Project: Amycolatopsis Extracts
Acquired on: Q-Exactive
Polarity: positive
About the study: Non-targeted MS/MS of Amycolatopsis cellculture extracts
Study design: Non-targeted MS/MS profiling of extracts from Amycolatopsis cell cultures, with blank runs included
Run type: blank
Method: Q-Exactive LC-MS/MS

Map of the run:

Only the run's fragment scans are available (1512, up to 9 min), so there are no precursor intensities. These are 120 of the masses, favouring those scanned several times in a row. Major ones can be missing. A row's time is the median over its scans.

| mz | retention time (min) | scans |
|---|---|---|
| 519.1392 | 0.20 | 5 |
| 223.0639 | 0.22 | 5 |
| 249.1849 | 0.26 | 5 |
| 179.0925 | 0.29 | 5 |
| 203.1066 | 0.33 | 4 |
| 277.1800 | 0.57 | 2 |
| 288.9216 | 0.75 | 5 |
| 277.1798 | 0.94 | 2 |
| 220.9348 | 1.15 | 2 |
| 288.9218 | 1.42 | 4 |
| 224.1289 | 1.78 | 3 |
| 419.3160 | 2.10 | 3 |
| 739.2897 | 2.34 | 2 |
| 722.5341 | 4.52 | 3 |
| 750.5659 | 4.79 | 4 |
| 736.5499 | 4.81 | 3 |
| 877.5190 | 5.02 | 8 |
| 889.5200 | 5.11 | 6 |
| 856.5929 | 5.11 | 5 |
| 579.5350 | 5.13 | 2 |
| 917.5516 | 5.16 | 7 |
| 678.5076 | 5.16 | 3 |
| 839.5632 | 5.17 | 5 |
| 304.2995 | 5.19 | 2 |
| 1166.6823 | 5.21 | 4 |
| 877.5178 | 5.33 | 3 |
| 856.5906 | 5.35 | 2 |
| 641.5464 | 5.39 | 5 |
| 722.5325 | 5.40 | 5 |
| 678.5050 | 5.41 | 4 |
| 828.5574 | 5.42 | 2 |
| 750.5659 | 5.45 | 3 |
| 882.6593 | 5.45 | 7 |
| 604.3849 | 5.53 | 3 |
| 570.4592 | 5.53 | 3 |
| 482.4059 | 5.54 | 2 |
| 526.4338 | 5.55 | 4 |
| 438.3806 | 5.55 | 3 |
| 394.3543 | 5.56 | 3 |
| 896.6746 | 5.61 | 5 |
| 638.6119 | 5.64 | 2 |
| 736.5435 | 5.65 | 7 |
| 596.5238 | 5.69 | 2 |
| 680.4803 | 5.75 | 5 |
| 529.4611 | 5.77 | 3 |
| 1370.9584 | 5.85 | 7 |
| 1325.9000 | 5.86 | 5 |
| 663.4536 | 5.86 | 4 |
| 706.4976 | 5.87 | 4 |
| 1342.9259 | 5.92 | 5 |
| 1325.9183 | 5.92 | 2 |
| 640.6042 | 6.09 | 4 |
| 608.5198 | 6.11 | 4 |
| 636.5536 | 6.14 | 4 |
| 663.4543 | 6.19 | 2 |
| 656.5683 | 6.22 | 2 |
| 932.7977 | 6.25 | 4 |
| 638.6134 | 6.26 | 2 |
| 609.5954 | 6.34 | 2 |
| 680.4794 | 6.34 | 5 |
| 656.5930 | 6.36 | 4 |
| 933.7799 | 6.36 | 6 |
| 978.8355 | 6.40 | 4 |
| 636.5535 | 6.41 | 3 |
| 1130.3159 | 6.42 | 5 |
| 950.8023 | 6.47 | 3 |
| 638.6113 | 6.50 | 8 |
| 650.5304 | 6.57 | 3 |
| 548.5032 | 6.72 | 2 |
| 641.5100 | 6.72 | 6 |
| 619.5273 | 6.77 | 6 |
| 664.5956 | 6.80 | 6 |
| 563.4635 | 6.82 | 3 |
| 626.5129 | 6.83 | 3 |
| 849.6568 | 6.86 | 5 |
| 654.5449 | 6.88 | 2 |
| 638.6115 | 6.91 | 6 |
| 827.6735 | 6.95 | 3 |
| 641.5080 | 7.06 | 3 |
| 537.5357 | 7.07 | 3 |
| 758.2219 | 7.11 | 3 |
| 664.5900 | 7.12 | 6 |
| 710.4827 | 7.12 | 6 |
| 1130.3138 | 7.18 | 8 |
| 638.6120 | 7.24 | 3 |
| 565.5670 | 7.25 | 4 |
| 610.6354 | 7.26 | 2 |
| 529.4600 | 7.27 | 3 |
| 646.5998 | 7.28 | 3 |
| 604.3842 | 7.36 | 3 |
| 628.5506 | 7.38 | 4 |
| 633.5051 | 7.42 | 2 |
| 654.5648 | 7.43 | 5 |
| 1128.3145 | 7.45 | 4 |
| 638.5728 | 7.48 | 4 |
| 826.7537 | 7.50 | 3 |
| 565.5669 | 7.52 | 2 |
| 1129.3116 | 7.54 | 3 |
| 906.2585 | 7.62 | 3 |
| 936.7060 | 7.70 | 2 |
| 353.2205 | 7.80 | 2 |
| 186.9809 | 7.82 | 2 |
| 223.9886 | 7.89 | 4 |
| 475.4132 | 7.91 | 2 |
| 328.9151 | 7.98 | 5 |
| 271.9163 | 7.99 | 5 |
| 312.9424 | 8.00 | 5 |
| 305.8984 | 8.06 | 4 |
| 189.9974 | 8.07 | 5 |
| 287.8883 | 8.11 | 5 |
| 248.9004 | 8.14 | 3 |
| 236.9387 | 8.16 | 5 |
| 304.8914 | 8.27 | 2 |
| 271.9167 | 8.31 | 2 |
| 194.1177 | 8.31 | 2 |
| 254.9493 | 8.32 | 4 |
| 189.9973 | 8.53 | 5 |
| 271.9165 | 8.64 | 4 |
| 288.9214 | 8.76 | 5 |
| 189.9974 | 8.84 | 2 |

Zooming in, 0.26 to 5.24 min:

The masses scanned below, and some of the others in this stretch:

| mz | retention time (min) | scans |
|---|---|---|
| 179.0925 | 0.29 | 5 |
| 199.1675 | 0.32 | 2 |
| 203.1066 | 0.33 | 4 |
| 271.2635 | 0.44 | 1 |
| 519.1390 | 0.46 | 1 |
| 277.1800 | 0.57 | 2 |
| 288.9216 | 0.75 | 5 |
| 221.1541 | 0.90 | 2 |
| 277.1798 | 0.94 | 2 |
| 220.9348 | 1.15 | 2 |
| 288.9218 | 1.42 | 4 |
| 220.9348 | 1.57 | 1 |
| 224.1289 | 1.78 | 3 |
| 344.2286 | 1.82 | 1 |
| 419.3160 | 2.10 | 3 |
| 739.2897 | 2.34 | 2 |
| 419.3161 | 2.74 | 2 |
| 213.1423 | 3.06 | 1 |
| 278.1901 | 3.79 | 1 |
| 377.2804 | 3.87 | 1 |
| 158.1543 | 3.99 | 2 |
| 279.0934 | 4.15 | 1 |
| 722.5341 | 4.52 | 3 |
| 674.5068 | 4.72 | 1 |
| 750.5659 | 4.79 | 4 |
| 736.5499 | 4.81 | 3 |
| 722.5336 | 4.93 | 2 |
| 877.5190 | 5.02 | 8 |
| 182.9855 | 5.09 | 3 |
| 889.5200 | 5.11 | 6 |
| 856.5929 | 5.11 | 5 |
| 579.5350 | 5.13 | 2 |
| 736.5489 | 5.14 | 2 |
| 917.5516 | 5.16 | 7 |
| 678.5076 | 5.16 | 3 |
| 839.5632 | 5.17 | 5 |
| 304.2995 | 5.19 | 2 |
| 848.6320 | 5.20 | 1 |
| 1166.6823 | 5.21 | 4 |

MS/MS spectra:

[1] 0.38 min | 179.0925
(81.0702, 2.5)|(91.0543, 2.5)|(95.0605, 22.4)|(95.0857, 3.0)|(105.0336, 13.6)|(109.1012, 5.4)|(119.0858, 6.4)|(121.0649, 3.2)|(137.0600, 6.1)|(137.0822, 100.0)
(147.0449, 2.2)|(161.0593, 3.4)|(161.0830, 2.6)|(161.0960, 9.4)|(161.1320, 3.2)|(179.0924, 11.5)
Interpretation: Ion formula probably C8H11N4O+. A better scan would help confirm this.
Peak assignments: 95.0605 = C5H7N2+ (C3H4N2O lost); 137.0822 = C6H9N4+ (C2H2O lost); 179.0924 = C8H11N4O+ (precursor)

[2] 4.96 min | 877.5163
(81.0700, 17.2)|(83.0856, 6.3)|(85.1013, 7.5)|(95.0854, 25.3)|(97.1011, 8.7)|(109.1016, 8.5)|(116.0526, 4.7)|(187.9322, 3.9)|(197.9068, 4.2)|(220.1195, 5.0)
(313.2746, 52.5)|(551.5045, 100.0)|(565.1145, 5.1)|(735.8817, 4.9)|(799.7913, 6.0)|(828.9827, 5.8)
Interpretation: Tentatively the lipid PI 34:0 (C43H83O13P, [M+K]+). Another ion of the same compound would help confirm this.
Peak assignments: 81.0700 = C6H9+; 83.0856 = C6H11+; 85.1013 = C6H13+; 95.0854 = C7H11+; 97.1011 = C7H13+; 109.1016 = C8H13+; 313.2746 = C19H37O3+

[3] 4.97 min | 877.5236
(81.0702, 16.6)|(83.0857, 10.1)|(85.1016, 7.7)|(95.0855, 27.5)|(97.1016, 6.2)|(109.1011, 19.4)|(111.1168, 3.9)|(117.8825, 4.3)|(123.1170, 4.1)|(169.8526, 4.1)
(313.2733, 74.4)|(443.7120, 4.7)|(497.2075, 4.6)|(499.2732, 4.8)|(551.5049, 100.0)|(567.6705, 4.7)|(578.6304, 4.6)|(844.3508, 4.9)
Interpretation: Probably PI 34:0, C43H83O13P, as [M+K]+. Another ion of the same compound would help confirm this.
Peak assignments: 81.0702 = C6H9+; 83.0857 = C6H11+; 85.1016 = C6H13+; 95.0855 = C7H11+; 97.1016 = C7H13+; 109.1011 = C8H13+; 123.1170 = C9H15+; 313.2733 = C19H37O3+

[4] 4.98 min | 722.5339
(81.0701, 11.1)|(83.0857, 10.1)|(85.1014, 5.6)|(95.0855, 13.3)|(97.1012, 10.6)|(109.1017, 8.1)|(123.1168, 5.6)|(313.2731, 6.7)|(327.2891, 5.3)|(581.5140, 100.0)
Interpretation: Ion formula probably C38H77NO9P+.
Peak assignments: 81.0701 = C6H9+; 83.0857 = C6H11+; 85.1014 = C6H13+; 95.0855 = C7H11+; 97.1012 = C7H13+; 109.1017 = C8H13+; 123.1168 = C9H15+; 313.2731 = C19H37O3+; 327.2891 = C20H39O3+; 581.5140 = C36H69O5+

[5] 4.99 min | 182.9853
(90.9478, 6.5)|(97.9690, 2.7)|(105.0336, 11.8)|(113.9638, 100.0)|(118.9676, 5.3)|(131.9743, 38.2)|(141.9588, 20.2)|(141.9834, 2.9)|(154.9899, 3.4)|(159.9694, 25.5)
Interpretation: Reads as inorganic or metal-containing ion.

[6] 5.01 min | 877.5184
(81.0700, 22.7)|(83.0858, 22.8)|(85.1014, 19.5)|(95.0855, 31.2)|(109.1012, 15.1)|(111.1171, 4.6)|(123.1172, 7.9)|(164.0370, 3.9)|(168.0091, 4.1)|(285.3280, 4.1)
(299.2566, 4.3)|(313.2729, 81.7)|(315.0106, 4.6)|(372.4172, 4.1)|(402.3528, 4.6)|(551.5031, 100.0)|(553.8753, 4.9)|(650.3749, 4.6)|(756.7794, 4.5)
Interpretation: Ion formula probably C43H83KO13P+. Another ion of the same compound would help confirm this.
Peak assignments: 81.0700 = C6H9+; 83.0858 = C6H11+; 85.1014 = C6H13+; 95.0855 = C7H11+; 109.1012 = C8H13+; 111.1171 = C8H15+; 123.1172 = C9H15+; 299.2566 = C18H35O3+; 313.2729 = C19H37O3+; 551.5031 = C35H67O4+

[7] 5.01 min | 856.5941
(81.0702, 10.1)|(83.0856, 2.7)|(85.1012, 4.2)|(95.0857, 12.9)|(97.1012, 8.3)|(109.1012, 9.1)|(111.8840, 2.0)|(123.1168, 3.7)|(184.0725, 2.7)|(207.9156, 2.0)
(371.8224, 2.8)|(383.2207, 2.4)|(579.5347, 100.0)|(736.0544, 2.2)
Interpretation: PI 34:0, C43H83O13P, [M+NH4]+; phosphatidylinositol by its class-specific fragments.
Peak assignments: 81.0702 = C6H9+; 85.1012 = C6H13+; 95.0857 = C7H11+; 97.1012 = C7H13+; 109.1012 = C8H13+; 579.5347 = C37H71O4+

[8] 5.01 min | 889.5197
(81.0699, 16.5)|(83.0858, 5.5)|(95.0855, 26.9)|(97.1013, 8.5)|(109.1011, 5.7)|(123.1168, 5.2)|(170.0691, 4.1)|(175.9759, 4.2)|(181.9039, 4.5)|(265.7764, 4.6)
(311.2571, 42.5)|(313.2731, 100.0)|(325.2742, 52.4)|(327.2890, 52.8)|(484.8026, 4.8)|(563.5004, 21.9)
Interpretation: Small ions: 123.1168 C9H15+, 109.1011 C8H13+, 97.1013 C7H13+, 95.0855 C7H11+, 83.0858 C6H11+, 81.0699 C6H9+. Formula: undetermined. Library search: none.

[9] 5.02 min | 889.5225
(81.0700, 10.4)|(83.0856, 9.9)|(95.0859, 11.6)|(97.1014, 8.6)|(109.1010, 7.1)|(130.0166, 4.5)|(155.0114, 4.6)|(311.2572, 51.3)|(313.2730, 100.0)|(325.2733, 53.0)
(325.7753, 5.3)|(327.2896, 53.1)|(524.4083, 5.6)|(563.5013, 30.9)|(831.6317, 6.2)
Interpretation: Small ions: 109.1010 C8H13+, 97.1014 C7H13+, 95.0859 C7H11+, 83.0856 C6H11+, 81.0700 C6H9+. Formula: undetermined. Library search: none.

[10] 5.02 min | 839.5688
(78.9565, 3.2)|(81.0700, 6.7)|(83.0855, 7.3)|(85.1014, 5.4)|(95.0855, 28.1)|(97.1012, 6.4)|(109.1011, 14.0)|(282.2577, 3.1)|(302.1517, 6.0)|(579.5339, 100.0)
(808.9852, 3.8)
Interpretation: Elutes with scan 7, and the two masses fit one molecule, C43H83O13P, as [M+NH4]+ there and [M+H]+ here. Lipid PI 34:0 (C43H83O13P, [M+H]+); chains and positions are not fixed.
Peak assignments: 81.0700 = C6H9+; 83.0855 = C6H11+; 85.1014 = C6H13+; 95.0855 = C7H11+; 97.1012 = C7H13+; 109.1011 = C8H13+; 579.5339 = C37H71O4+

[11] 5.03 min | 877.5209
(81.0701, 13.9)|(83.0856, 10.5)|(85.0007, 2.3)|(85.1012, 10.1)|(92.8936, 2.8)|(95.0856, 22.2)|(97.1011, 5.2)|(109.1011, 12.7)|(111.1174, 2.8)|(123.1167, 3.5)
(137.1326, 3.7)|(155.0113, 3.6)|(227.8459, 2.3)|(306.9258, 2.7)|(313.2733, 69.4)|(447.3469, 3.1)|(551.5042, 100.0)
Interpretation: Probably PI 34:0, C43H83O13P, as [M+K]+. Another ion of the same compound would help confirm this.
Peak assignments: 81.0701 = C6H9+; 83.0856 = C6H11+; 85.1012 = C6H13+; 95.0856 = C7H11+; 97.1011 = C7H13+; 109.1011 = C8H13+; 313.2733 = C19H37O3+

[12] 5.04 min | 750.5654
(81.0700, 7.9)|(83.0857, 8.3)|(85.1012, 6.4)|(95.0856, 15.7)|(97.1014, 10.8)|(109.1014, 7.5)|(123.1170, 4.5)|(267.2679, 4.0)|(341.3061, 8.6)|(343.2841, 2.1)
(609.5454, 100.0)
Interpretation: Neutral losses: C2H8NO4P to 609.5454. Ranked ion formulas (unconfirmed): C40H81NO9P+, score 0.65. If right, neutral C40H80NO9P, [M+H]+. If C40H81NO9P+: fragments: 609.5454 C38H73O5+, 341.3061 C21H41O3+, 123.1170 C9H15+, 109.1014 C8H13+, 97.1014 C7H13+, 95.0856 C7H11+, 85.1012 C6H13+, 83.0857 C6H11+, 81.0700 C6H9+. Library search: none. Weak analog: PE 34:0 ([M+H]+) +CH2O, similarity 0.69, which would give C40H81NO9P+.

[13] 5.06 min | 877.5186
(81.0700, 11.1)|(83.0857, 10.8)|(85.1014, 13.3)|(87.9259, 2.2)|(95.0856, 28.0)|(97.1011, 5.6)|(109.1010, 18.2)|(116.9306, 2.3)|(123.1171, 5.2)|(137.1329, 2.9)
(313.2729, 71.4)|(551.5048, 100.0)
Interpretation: Tentatively the lipid PI 34:0 (C43H83O13P, [M+K]+). Another ion of the same compound would help confirm this.
Peak assignments: 81.0700 = C6H9+; 83.0857 = C6H11+; 85.1014 = C6H13+; 95.0856 = C7H11+; 97.1011 = C7H13+; 109.1010 = C8H13+; 123.1171 = C9H15+; 313.2729 = C19H37O3+

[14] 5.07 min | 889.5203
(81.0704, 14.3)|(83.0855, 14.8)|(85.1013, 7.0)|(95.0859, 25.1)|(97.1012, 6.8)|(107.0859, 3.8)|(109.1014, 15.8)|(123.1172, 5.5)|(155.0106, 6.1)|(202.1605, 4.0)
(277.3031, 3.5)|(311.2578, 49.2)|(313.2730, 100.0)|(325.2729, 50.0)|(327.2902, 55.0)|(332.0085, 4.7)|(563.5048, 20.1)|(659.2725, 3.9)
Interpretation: Small ions: 123.1172 C9H15+, 109.1014 C8H13+, 97.1012 C7H13+, 95.0859 C7H11+, 85.1013 C6H13+, 83.0855 C6H11+, 81.0704 C6H9+. Formula: undetermined. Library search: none.

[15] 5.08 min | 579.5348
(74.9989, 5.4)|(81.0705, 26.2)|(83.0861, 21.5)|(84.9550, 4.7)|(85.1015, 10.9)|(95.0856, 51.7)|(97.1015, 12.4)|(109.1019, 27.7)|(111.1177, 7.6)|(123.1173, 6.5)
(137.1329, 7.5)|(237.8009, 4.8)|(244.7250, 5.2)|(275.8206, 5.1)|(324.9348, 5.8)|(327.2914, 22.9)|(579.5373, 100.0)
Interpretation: Likely formula C37H72O5 ([M+H-H2O]+, ion C37H71O4+). Class: Glycerolipids.
Peak assignments: 81.0705 = C6H9+; 83.0861 = C6H11+; 85.1015 = C6H13+; 95.0856 = C7H11+; 97.1015 = C7H13+; 109.1019 = C8H13+; 111.1177 = C8H15+; 123.1173 = C9H15+; 137.1329 = C10H17+; 327.2914 = C20H39O3+; 579.5373 = C37H71O4+ (precursor)

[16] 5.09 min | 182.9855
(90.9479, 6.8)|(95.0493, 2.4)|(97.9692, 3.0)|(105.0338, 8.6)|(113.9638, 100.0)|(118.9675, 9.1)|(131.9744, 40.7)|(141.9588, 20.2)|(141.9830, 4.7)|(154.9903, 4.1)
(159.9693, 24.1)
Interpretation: Reads as inorganic or metal-containing ion.

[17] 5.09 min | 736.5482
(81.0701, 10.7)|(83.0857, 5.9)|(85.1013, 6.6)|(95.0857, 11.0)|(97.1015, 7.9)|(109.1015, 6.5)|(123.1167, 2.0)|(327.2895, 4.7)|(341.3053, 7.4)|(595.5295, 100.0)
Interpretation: Neutral losses: C2H8NO4P to 595.5295. Small ions: 109.1015 C8H13+, 97.1015 C7H13+, 95.0857 C7H11+, 85.1013 C6H13+, 83.0857 C6H11+, 81.0701 C6H9+. Ranked ion formulas (unconfirmed): C39H79NO9P+, score 0.36. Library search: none. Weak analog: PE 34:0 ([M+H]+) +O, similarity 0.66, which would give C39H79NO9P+.

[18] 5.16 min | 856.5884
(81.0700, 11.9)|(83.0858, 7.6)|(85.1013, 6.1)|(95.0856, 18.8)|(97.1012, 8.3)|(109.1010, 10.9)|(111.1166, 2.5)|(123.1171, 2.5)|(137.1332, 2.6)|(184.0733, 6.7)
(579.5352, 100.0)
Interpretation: Lipid: PI 34:0 (C43H83O13P, [M+NH4]+).
Peak assignments: 81.0700 = C6H9+; 83.0858 = C6H11+; 85.1013 = C6H13+; 95.0856 = C7H11+; 97.1012 = C7H13+; 109.1010 = C8H13+; 579.5352 = C37H71O4+

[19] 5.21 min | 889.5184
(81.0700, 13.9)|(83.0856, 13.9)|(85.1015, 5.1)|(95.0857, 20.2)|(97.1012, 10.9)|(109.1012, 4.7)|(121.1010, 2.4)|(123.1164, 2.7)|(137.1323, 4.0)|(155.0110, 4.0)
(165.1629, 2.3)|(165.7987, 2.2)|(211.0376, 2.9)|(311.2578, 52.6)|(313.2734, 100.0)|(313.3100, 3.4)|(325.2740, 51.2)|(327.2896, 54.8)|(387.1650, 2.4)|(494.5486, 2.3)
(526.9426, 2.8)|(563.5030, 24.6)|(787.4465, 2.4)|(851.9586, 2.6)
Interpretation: Small ions: 97.1012 C7H13+, 95.0857 C7H11+, 85.1015 C6H13+, 83.0856 C6H11+, 81.0700 C6H9+. Formula: undetermined. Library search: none.

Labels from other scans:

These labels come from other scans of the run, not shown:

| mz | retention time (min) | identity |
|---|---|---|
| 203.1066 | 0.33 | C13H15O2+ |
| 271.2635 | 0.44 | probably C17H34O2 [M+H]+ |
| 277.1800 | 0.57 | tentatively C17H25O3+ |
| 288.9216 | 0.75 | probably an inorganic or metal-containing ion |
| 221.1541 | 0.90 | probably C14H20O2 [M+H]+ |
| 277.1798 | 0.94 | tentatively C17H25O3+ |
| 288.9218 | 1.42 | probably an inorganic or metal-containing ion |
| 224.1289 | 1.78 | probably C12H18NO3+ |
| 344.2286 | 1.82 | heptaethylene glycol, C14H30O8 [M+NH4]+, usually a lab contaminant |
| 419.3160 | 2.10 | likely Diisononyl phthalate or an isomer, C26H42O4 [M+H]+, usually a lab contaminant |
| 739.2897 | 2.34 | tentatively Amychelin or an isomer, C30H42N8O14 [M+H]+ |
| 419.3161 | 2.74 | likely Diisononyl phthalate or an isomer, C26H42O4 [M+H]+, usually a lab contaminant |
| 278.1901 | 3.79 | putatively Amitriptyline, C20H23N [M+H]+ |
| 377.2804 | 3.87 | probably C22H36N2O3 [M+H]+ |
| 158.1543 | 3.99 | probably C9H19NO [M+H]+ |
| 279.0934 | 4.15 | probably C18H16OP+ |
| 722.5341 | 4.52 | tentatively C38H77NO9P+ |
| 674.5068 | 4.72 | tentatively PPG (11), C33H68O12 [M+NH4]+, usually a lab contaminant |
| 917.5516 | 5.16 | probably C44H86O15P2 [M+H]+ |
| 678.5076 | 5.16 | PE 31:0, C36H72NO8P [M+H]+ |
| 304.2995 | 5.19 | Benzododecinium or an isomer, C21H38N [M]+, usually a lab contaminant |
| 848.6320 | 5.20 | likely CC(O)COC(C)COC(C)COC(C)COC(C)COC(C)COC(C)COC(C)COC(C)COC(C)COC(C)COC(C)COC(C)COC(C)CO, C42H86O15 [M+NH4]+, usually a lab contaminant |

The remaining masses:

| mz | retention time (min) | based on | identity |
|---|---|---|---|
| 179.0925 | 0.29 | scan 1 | tentatively C8H11N4O+ |
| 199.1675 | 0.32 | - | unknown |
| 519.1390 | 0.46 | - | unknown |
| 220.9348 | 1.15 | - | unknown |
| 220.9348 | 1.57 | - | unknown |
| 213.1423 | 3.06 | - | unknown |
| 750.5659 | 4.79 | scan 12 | unknown |
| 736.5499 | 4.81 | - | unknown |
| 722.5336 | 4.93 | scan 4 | tentatively C38H77NO9P+ |
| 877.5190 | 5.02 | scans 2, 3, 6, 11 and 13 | likely PI 34:0, C43H83O13P [M+K]+ |
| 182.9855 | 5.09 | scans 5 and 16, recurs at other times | probably an inorganic or metal-containing ion (perhaps background, or a peak's tail) |
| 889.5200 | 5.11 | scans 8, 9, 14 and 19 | unknown |
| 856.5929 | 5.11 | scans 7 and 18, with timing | probably [M+NH4]+ of the molecule that gives 839.5632 (PI 34:0) |
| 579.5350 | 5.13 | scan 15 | probably C37H72O5 [M+H-H2O]+ |
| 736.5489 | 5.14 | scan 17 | unknown |
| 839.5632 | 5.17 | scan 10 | PI 34:0, C43H83O13P [M+H]+ |
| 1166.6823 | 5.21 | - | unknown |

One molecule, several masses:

- At 5.17 min, 2 masses probably come from one molecule, PI 34:0 (C43H83O13P): 839.5632 [M+H]+ and 856.5929 [M+NH4]+.